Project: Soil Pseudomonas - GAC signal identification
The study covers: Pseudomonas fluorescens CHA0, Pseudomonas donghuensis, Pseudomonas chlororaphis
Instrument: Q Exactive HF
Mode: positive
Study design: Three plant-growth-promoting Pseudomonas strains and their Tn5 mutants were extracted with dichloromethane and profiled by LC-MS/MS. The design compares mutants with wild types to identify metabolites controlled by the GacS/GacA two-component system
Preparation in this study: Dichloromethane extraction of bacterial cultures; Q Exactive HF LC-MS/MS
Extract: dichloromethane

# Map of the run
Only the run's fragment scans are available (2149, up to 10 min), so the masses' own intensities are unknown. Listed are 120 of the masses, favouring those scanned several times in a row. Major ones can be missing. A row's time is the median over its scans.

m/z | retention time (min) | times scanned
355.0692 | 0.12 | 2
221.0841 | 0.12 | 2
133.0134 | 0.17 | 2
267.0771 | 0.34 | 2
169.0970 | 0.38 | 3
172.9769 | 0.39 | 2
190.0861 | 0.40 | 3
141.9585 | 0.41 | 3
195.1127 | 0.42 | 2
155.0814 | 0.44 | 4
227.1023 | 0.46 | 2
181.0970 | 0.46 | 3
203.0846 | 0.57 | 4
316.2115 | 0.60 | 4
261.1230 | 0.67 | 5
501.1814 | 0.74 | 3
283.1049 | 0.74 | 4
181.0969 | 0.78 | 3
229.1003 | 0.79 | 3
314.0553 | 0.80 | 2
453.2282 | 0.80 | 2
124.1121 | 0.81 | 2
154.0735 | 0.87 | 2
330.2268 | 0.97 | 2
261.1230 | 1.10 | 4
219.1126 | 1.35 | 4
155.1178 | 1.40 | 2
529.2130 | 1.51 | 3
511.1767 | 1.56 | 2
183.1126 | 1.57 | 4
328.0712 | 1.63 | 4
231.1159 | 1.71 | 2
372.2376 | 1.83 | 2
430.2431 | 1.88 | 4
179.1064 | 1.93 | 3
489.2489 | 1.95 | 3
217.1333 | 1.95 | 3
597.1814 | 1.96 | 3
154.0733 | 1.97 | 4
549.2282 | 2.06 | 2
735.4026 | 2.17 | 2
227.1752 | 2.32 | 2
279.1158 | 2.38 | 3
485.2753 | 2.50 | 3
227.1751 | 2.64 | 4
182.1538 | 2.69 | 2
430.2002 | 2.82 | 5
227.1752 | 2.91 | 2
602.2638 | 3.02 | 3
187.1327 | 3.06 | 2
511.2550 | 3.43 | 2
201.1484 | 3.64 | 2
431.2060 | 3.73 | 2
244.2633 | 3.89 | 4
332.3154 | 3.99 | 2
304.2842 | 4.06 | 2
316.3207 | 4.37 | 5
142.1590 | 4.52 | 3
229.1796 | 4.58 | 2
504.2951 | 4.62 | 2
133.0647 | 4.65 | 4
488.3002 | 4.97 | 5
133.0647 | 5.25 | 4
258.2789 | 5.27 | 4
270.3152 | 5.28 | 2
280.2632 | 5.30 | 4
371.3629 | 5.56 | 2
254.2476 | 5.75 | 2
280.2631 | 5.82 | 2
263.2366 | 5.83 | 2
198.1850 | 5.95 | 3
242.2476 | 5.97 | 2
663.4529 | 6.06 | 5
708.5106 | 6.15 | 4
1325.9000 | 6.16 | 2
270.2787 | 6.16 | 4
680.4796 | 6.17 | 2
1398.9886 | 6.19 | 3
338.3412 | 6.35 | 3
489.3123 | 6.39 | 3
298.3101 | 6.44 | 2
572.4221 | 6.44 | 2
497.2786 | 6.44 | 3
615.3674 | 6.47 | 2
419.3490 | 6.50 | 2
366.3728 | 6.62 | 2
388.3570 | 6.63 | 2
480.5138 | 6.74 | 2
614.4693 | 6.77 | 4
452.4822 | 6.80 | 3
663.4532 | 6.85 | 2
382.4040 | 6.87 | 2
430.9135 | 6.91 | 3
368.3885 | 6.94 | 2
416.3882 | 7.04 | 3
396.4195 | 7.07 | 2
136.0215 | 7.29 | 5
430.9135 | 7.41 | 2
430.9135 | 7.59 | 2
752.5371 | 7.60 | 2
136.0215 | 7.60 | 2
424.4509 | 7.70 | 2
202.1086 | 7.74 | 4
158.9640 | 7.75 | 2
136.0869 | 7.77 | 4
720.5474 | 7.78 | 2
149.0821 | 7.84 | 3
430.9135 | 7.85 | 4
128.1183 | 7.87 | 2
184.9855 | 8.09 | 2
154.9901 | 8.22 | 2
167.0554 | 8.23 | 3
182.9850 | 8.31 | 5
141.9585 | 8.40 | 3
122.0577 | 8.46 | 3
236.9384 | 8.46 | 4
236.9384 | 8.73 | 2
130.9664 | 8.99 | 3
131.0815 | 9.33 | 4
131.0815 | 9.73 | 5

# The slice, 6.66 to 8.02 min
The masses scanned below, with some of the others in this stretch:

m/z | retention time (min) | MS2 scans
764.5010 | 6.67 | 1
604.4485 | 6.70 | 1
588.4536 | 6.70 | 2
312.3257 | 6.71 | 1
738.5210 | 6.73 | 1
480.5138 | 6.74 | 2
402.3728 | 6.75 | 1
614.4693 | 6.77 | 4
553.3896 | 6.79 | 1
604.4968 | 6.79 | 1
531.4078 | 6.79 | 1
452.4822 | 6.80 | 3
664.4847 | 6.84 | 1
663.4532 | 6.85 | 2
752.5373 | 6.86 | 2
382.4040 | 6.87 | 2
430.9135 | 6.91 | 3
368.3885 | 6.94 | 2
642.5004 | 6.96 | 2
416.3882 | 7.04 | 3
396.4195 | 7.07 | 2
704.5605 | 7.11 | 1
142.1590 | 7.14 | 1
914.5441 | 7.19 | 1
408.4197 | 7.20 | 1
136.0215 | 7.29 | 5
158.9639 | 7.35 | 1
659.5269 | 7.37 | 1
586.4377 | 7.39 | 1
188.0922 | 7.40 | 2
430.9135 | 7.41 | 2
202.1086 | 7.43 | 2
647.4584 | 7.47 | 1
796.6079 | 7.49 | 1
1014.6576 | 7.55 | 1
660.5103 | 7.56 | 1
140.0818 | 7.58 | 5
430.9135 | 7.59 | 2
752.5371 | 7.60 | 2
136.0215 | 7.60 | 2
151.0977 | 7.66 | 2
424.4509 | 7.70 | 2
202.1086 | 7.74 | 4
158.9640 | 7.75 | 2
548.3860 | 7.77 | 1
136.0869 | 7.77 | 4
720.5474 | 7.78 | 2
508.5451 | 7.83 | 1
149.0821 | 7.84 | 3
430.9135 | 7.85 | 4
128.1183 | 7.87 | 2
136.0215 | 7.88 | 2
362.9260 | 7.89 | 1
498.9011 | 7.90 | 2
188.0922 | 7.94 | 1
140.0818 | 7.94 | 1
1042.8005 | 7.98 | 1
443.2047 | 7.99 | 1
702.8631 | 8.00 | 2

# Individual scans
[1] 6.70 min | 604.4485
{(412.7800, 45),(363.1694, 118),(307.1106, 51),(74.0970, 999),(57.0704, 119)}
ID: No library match. Formula candidates: C36H63NO4P+, score 0.16. Low-mass fragments fit 74.0970 C4H12N+, 57.0704 C4H9+.

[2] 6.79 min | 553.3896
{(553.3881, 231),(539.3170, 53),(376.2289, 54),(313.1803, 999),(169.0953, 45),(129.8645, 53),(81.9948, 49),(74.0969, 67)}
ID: [M+Na]+ of C30H58O5S; probably CCCCCCCCCCCCOC(=O)CCSCCC(=O)OCCCCCCC(O)CCCCC or a near isomer. Class: Carboxylic acids and derivatives. This ion alone may not settle the call.
Peaks: 553.3881 = C30H58NaO5S+ precursor | 313.1803 = C15H30NaO3S+

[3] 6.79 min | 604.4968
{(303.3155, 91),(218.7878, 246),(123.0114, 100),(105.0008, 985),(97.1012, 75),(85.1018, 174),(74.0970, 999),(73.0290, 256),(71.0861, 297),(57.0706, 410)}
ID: Best ion formula, uncertain: C34H70NO5S+.
Peaks: 123.0114 = C3H7O3S+ | 105.0008 = C3H5O2S+ | 97.1012 = C7H13+ | 85.1018 = C6H13+ | 73.0290 = C3H5O2+ | 71.0861 = C5H11+ | 57.0706 = C4H9+

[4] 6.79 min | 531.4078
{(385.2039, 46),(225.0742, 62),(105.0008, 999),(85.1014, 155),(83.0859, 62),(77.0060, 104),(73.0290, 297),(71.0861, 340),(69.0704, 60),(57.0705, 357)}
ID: Appears at about the same time as scan 2, and the two masses fit one molecule, C30H58O5S, as [M+Na]+ there and [M+H]+ here. [M+H]+ of C30H58O5S; probably CCCCCCCCCCCCOC(=O)CCSCCC(=O)OCCCCCCC(O)CCCCC or a near isomer. Class: Carboxylic acids and derivatives.
Peaks: 105.0008 = C3H5O2S+ | 85.1014 = C6H13+ | 83.0859 = C6H11+ | 77.0060 = C2H5OS+ | 73.0290 = C3H5O2+ | 71.0861 = C5H11+ | 69.0704 = C5H9+ | 57.0705 = C4H9+

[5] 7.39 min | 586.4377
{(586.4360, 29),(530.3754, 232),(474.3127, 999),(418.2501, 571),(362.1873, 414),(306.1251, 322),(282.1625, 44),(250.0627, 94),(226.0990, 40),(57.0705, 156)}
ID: Likely formula C36H60NO3P ([M+H]+, ion C36H61NO3P+).
Candidates for C36H60NO3P [M+H]+, with the chance of each: 0.11 CCCCN(CCCC)P(=O)(Oc1ccc(C(C)(C)C)cc1C(C)(C)C)Oc1ccc(C(C)(C)C)cc1C(C)(C)C (in silico) | 0.03 CC(C)(C)c1cc(C(C)(C)C)c(OP(N)(=O)Oc2c(C(C)(C)C)cc(C(C)(C)C)cc2C(C)(C)C)c(C(C)(C)C)c1 (in silico) | 0.86 other
Peaks: 586.4360 = C36H61NO3P+ precursor | 530.3754 = C32H53NO3P+ | 474.3127 = C28H45NO3P+ | 418.2501 = C24H37NO3P+ | 362.1873 = C20H29NO3P+ | 306.1251 = C16H21NO3P+ | 250.0627 = C12H13NO3P+ | 57.0705 = C4H9+

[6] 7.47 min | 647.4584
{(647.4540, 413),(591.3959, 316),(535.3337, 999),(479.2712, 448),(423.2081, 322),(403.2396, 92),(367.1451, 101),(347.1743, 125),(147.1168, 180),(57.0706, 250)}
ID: [M+H]+ of C42H63O3P, probably Irgafos 168, CC(C)(C)c1ccc(OP(Oc2ccc(C(C)(C)C)cc2C(C)(C)C)Oc2ccc(C(C)(C)C)cc2C(C)(C)C)c(C(C)(C)C)c1. Class: Benzene and substituted derivatives.
Candidates for C42H63O3P [M+H]+, with the chance of each: 0.76 Irgafos 168, CC(C)(C)c1ccc(OP(Oc2ccc(C(C)(C)C)cc2C(C)(C)C)Oc2ccc(C(C)(C)C)cc2C(C)(C)C)c(C(C)(C)C)c1 | 0.24 other
Peaks: 647.4540 = C42H64O3P+ precursor | 591.3959 = C38H56O3P+ | 535.3337 = C34H48O3P+ | 479.2712 = C30H40O3P+ | 423.2081 = C26H32O3P+ | 403.2396 = C24H36O3P+ | 147.1168 = C11H15+ | 57.0706 = C4H9+

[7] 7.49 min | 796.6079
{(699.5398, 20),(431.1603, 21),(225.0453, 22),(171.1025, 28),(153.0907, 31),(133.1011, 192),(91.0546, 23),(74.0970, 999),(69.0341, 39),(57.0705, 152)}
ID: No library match. Formula: undetermined. Low-mass fragments fit 133.1011 C10H13+, 74.0970 C4H12N+.

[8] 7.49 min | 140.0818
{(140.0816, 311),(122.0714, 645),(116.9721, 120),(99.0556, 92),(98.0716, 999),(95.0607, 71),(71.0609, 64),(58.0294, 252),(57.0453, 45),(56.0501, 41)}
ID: Likely formula C6H9N3O ([M+H]+, ion C6H10N3O+).
Peaks: 140.0816 = C6H10N3O+ precursor | 122.0714 = C6H8N3+ | 99.0556 = C4H7N2O+ | 98.0716 = C4H8N3+ | 95.0607 = C5H7N2+ | 71.0609 = C3H7N2+ | 58.0294 = C2H4NO+ | 57.0453 = C2H5N2+ | 56.0501 = C3H6N+

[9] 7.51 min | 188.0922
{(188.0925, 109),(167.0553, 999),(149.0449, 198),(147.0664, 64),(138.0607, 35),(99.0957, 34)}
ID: Reads as siloxane background ion.

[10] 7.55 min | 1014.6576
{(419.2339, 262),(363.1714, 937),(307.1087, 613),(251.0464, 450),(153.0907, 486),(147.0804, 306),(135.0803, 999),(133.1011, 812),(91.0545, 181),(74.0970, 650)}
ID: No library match. Formula: undetermined. Low-mass fragments fit 147.0804 C10H11O+, 135.0803 C9H11O+, 133.1011 C10H13+, 91.0545 C7H7+, 74.0970 C4H12N+.

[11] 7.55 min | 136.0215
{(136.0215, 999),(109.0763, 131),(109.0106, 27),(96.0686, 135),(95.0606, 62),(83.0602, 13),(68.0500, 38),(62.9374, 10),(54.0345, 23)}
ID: Best ion formula, uncertain: C7H6NS+.

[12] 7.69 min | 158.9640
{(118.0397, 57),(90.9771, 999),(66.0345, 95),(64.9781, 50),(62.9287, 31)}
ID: Reads as salt cluster ion.

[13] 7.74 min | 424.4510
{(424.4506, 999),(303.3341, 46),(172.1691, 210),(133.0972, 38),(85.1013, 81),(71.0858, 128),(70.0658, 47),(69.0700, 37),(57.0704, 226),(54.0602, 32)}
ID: Best ion formula, uncertain: C28H58NO+.
Candidates for C28H57NO [M+H]+, with the chance of each: 0.17 N-octadecyldecanamide, CCCCCCCCCCCCCCCCCCNC(=O)CCCCCCCCC | 0.06 1-(octadecylamino)dec-1-en-2-ol, CCCCCCCCCCCCCCCCCCNC=C(O)CCCCCCCC | 0.04 N-dodecylhexadecanamide, CCCCCCCCCCCCCCCC(=O)NCCCCCCCCCCCC | 0.03 N-hexacosylacetamide, CCCCCCCCCCCCCCCCCCCCCCCCCCNC(C)=O | 0.70 other
Peaks: 424.4506 = C28H58NO+ precursor | 172.1691 = C10H22NO+ | 85.1013 = C6H13+ | 71.0858 = C5H11+ | 70.0658 = C4H8N+ | 69.0700 = C5H9+ | 57.0704 = C4H9+

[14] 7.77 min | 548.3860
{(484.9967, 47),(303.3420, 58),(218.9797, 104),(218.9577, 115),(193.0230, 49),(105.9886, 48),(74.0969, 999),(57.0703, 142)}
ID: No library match. Formula: undetermined. Low-mass fragments fit 74.0969 C4H12N+, 57.0703 C4H9+.

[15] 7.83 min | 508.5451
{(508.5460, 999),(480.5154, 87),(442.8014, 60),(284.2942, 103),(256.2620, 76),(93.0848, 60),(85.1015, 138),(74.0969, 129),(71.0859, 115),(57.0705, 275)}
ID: Likely formula C34H69NO ([M+H]+, ion C34H70NO+).
Peaks: 508.5460 = C34H70NO+ precursor | 480.5154 = C32H66NO+ | 284.2942 = C18H38NO+ | 85.1015 = C6H13+ | 74.0969 = C4H12N+ | 71.0859 = C5H11+ | 57.0705 = C4H9+

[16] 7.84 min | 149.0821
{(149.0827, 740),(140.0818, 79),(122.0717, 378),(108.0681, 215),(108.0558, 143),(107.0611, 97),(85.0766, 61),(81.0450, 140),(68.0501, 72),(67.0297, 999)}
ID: Likely formula C7H8N4 ([M+H]+, ion C7H9N4+).
Candidates for C7H8N4 [M+H]+, with the chance of each: 0.15 (2,6-dimethylpyrimidin-4-yl)cyanamide, Cc1cc(NC#N)nc(C)n1 | 0.10 5,7-dimethyl-[1,2,4]triazolo[1,5-a]pyrimidine, Cc1cc(C)n2ncnc2n1 | 0.05 5,7-dimethyl-[1,2,4]triazolo[4,3-c]pyrimidine, Cc1cc2nncn2c(C)n1 | 0.03 5,7-Dimethyl-[1,2,4]triazolo[4,3-a]pyrimidine, Cc1cc(C)n2cnnc2n1 | 0.67 other
Peaks: 149.0827 = C7H9N4+ precursor | 122.0717 = C6H8N3+ | 108.0681 = C6H8N2+• | 108.0558 = C5H6N3+ | 107.0611 = C6H7N2+ | 81.0450 = C4H5N2+ | 68.0501 = C4H6N+ | 67.0297 = C3H3N2+

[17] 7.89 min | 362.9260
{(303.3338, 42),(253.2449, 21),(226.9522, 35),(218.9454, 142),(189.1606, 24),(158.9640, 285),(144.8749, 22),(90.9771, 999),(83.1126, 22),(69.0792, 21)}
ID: Reads as salt cluster ion.

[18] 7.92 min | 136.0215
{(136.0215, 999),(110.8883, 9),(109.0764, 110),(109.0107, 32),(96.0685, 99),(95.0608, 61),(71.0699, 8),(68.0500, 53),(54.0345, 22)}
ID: Best ion formula, uncertain: C7H6NS+.

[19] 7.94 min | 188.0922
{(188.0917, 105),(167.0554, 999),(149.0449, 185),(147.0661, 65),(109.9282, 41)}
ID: Reads as siloxane background ion.

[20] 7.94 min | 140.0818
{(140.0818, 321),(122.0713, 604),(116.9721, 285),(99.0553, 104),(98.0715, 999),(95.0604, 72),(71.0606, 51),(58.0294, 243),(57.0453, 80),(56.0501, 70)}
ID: Likely formula C6H9N3O ([M+H]+, ion C6H10N3O+).
Peaks: 140.0818 = C6H10N3O+ precursor | 122.0713 = C6H8N3+ | 99.0553 = C4H7N2O+ | 98.0715 = C4H8N3+ | 95.0604 = C5H7N2+ | 71.0606 = C3H7N2+ | 58.0294 = C2H4NO+ | 57.0453 = C2H5N2+ | 56.0501 = C3H6N+

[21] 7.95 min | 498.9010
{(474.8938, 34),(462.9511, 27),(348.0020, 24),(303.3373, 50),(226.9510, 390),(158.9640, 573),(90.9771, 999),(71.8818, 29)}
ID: Reads as salt cluster ion.

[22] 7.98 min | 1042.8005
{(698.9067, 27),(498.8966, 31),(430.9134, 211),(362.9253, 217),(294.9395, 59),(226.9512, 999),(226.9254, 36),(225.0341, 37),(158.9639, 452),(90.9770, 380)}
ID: Reads as salt cluster ion.

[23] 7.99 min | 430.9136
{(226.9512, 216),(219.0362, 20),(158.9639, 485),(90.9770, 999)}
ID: Reads as salt cluster ion.

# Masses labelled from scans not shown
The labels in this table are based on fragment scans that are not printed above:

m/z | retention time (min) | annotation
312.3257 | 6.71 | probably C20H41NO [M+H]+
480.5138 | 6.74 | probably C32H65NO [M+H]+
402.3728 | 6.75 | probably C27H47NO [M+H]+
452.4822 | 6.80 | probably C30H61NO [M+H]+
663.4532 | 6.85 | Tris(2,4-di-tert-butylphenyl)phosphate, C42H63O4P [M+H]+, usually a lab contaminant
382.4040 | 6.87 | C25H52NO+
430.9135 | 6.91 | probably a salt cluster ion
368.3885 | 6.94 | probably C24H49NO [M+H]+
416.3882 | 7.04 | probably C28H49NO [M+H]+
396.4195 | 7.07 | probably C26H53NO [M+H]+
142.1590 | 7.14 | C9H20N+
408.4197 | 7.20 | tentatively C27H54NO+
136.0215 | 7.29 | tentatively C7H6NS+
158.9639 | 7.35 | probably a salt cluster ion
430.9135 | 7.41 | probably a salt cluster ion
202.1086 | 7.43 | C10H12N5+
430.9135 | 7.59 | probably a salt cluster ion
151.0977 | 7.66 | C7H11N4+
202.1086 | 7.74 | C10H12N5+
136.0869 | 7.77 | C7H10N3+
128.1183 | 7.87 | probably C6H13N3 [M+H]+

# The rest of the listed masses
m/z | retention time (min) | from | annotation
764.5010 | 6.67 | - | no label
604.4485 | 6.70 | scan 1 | no label
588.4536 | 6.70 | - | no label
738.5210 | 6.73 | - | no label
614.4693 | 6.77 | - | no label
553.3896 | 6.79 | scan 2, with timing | probably [M+Na]+ of the molecule that gives 531.4078 (likely CCCCCCCCCCCCOC(=O)CCSCCC(=O)OCCCCCCC(O)CCCCC or an isomer), usually a lab contaminant
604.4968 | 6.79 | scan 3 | tentatively C34H70NO5S+
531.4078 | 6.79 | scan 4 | likely CCCCCCCCCCCCOC(=O)CCSCCC(=O)OCCCCCCC(O)CCCCC or an isomer, C30H58O5S [M+H]+, usually a lab contaminant
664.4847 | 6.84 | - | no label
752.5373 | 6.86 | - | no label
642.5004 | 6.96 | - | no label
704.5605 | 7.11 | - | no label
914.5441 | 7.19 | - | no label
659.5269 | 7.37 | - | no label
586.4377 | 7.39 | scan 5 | probably C36H60NO3P [M+H]+
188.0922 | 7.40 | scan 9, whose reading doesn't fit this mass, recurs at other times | no label (perhaps background, or a peak's tail)
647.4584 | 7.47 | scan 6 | likely Irgafos 168, C42H63O3P [M+H]+, usually a lab contaminant
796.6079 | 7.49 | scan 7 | no label
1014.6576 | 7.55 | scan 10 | no label
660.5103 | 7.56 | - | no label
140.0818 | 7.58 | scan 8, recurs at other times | probably C6H9N3O [M+H]+ (perhaps background, or a peak's tail)
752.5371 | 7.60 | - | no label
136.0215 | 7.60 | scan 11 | tentatively C7H6NS+
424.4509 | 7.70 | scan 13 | tentatively C28H58NO+
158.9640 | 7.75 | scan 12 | probably a salt cluster ion
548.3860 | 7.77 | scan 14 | no label
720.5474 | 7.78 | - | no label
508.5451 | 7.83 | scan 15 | probably C34H69NO [M+H]+
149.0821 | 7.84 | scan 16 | probably C7H8N4 [M+H]+
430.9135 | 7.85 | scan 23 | probably a salt cluster ion
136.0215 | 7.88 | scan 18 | tentatively C7H6NS+
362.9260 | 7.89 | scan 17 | probably a salt cluster ion
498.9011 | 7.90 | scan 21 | probably a salt cluster ion
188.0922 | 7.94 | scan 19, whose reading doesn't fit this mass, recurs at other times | no label (perhaps background, or a peak's tail)
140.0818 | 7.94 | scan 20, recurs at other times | probably C6H9N3O [M+H]+ (perhaps background, or a peak's tail)
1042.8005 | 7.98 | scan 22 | probably a salt cluster ion
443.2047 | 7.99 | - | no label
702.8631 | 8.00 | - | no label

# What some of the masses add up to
- At 6.79 min, 2 masses probably come from one molecule, likely CCCCCCCCCCCCOC(=O)CCSCCC(=O)OCCCCCCC(O)CCCCC or an isomer (C30H58O5S), usually a lab contaminant: 531.4078 [M+H]+ and 553.3896 [M+Na]+.